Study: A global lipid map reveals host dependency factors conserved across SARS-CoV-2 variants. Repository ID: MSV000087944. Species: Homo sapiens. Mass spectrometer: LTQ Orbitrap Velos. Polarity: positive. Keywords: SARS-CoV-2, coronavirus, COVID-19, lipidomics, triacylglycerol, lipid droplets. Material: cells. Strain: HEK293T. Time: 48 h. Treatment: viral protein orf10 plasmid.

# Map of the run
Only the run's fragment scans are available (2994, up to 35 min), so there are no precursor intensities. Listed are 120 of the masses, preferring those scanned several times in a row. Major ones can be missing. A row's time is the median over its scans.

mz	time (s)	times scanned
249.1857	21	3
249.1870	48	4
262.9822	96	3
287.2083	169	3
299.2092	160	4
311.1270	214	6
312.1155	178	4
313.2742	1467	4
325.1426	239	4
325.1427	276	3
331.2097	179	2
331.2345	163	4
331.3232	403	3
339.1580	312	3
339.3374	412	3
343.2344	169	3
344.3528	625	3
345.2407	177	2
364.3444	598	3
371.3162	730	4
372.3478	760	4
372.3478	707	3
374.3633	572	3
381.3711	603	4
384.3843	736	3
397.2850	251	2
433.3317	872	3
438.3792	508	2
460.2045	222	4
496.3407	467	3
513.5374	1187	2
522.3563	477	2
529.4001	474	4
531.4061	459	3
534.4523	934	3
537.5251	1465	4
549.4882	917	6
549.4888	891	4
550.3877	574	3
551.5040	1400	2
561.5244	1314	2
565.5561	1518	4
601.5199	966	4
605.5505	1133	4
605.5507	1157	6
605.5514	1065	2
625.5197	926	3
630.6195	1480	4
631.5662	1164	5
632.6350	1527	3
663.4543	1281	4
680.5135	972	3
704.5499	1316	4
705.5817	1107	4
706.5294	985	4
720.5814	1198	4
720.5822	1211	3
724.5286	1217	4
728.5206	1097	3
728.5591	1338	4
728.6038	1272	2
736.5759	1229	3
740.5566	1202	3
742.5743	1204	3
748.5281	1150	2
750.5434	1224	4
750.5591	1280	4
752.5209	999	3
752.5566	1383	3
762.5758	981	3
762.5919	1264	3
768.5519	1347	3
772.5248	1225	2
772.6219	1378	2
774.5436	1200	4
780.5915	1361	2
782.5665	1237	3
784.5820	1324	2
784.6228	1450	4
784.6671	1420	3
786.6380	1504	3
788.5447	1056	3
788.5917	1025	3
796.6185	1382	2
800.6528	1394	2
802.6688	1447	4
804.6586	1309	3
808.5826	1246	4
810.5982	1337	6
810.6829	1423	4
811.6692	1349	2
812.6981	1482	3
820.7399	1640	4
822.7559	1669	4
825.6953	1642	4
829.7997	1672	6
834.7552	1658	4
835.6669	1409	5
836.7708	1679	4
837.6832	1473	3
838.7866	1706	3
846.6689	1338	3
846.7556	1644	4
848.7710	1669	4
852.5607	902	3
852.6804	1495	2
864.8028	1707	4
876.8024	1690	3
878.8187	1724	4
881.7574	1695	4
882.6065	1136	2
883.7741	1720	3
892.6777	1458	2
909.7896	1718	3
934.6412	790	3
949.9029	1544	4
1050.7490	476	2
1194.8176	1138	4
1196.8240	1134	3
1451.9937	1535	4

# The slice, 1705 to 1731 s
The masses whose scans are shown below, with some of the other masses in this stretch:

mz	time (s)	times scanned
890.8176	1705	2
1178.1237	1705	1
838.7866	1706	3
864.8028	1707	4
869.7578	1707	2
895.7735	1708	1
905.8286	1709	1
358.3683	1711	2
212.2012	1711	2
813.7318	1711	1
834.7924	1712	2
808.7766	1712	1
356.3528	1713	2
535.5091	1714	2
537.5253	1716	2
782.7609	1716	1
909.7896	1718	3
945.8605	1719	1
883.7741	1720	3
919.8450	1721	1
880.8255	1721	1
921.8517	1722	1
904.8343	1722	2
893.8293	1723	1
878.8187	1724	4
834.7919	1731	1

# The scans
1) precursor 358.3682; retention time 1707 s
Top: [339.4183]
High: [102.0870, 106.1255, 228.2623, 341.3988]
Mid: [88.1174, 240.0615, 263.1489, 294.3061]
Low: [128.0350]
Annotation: Ion formula probably C22H48NO2+.

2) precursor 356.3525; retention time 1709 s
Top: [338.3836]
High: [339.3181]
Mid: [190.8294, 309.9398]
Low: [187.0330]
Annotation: Composition C22H46NO2+; not identified further. Some main peaks are unassigned, so the spectrum may be mixed.

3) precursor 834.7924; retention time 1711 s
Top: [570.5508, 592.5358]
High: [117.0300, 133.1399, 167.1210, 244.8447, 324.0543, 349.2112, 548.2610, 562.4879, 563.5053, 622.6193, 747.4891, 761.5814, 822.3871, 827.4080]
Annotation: Ion formula probably C53H104NO5+. This scan alone may not settle the call.

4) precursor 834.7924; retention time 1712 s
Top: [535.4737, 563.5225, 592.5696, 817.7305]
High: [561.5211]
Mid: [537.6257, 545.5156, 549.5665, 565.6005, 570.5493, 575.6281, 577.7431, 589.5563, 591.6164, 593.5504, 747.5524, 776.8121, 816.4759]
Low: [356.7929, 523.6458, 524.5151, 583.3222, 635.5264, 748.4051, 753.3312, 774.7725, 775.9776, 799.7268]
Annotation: Ion formula probably C53H104NO5+.

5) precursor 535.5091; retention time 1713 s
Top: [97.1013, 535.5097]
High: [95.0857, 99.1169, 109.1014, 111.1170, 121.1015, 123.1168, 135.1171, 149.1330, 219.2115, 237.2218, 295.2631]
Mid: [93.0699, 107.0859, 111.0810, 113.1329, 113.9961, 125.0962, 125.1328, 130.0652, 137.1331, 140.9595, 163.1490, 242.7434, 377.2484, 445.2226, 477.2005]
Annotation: Ion formula probably C35H67O3+.
Annotated peaks: 535.5097 = C35H67O3+ precursor | 295.2631 = C19H35O2+ | 237.2218 = C16H29O+ | 219.2115 = C16H27+ | 163.1490 = C12H19+ | 149.1330 = C11H17+ | 137.1331 = C10H17+ | 135.1171 = C10H15+ | 125.1328 = C9H17+ | 125.0962 = C8H13O+ | 123.1168 = C9H15+ | 121.1015 = C9H13+ | 113.1329 = C8H17+ | 111.1170 = C8H15+ | 111.0810 = C7H11O+ | 109.1014 = C8H13+ | 107.0859 = C8H11+ | 99.1169 = C7H15+ | 97.1013 = C7H13+ | 95.0857 = C7H11+ | 93.0699 = C7H9+

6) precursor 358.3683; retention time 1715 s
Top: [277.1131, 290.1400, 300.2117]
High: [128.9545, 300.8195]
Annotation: Composition C22H48NO2+; not identified further.

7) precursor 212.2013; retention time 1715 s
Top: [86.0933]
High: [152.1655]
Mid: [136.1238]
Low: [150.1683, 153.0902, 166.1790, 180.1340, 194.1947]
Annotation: Ion formula probably C13H26NO+. Some main peaks are unassigned, so the spectrum may be mixed.

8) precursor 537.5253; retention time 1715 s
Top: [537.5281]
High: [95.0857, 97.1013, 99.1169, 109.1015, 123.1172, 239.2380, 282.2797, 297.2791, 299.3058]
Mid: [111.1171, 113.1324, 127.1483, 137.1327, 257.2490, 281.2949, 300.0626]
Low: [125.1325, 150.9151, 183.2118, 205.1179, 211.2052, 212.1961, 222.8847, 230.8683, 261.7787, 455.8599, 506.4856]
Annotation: Small ions: 137.1327 C10H17+, 127.1483 C9H19+, 125.1325 C9H17+, 123.1172 C9H15+, 113.1324 C8H17+, 111.1171 C8H15+, 109.1015 C8H13+, 99.1169 C7H15+, 97.1013 C7H13+, 95.0857 C7H11+.

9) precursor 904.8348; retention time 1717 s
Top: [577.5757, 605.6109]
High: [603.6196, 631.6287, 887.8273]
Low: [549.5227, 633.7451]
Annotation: Ion formula probably C57H110NO6+.

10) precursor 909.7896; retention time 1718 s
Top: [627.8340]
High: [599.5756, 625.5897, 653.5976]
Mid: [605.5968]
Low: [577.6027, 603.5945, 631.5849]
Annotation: Composition C57H106NaO6+; not identified further. This scan alone may not settle the call.

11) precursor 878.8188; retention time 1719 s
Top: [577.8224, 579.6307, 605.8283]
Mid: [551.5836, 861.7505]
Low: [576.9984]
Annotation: Ion formula probably C55H108NO6+. Some main peaks are unassigned, so the spectrum may be mixed.

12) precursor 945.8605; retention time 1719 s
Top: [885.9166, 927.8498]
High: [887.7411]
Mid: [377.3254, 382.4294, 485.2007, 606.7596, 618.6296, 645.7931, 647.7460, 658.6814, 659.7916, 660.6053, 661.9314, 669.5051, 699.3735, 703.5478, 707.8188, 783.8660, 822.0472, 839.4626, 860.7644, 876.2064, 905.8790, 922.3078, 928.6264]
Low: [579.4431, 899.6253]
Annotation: Ion formula probably C59H113N2O6+. Another ion of the same compound would help confirm this.

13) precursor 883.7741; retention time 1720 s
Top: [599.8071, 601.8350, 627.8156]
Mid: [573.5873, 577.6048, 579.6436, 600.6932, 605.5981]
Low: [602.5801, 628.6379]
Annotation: Composition C55H104NaO6+; not identified further. This scan alone may not settle the call. Some main peaks are unassigned, so the spectrum may be mixed.

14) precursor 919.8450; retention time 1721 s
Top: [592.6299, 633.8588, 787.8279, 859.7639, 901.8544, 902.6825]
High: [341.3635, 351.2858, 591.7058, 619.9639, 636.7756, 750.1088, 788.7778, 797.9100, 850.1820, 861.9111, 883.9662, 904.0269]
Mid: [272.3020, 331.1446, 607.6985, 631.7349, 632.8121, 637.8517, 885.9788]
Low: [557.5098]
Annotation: Ion formula probably C57H111N2O6+. Another ion of the same compound would help confirm this.

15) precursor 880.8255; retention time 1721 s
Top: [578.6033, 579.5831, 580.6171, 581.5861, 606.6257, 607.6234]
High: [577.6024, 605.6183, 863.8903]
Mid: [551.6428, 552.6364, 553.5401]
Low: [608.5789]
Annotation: Ion formula probably C55H108NO6+. The selected precursor is its M+2 isotope peak.

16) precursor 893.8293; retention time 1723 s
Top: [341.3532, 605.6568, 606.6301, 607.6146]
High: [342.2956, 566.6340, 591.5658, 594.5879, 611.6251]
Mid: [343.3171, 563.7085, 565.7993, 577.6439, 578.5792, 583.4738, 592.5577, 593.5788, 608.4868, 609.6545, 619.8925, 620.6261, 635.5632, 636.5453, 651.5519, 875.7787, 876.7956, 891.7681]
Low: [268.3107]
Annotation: Ion formula probably C55H109N2O6+. Another ion of the same compound would help confirm this.
Annotated peaks: 635.5632 = C40H75O5+ | 609.6545 = C41H85O2+ | 607.6146 = C39H79N2O2+ | 341.3532 = C21H45N2O+

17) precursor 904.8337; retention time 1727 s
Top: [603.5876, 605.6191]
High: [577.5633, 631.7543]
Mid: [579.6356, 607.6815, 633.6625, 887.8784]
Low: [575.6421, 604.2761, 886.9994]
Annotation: Ion formula probably C57H110NO6+. This scan alone may not settle the call.

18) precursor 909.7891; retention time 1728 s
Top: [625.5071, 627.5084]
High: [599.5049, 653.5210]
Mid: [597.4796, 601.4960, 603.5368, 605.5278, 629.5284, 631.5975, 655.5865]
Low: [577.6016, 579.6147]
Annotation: Composition C57H106NaO6+; not identified further. This scan alone may not settle the call. Some main peaks are unassigned, so the spectrum may be mixed.

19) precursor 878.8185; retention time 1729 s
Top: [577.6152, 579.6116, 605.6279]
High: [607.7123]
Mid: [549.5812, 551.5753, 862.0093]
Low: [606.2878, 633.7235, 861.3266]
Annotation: Ion formula probably C55H108NO6+.

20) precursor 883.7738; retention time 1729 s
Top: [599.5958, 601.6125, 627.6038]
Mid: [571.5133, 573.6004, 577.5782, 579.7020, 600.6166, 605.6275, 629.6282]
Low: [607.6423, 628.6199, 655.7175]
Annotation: Composition C55H104NaO6+; not identified further. This scan alone may not settle the call.

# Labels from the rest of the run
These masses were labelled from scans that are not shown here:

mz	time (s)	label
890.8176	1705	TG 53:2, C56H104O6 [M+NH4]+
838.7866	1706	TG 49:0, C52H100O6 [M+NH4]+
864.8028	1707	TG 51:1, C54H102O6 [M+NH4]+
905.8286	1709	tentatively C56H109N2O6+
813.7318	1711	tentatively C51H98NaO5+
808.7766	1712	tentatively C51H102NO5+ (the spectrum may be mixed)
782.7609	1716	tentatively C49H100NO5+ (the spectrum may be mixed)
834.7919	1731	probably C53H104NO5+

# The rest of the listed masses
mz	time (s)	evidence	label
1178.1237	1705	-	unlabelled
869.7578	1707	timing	probably [M+Na]+ of the molecule that gives 864.8028 (TG 51:1)
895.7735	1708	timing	probably [M+Na]+ of the molecule that gives 890.8176 (TG 53:2)
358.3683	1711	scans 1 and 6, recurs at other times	tentatively C22H48NO2+ (perhaps background, or a peak's tail)
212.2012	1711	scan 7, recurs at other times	tentatively C13H26NO+ (the spectrum may be mixed) (perhaps background, or a peak's tail)
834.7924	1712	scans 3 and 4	tentatively C53H104NO5+
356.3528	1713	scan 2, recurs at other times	probably C22H46NO2+ (the spectrum may be mixed) (perhaps background, or a peak's tail)
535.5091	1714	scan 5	tentatively C35H67O3+
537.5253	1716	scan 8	unlabelled
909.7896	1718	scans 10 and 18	probably C57H106NaO6+
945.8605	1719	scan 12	tentatively C59H113N2O6+
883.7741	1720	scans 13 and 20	probably C55H104NaO6+ (the spectrum may be mixed)
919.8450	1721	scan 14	tentatively C57H111N2O6+
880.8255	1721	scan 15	perhaps an isotope peak of C55H108NO6+
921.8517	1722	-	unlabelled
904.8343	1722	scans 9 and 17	tentatively C57H110NO6+
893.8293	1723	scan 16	tentatively C55H109N2O6+
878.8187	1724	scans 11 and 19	tentatively C55H108NO6+ (the spectrum may be mixed)

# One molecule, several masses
- At 1705 s, 2 masses probably come from one molecule, TG 53:2 (C56H104O6): 890.8176 [M+NH4]+ and 895.7735 [M+Na]+.
- At 1707 s, 2 masses probably come from one molecule, TG 51:1 (C54H102O6): 864.8028 [M+NH4]+ and 869.7578 [M+Na]+.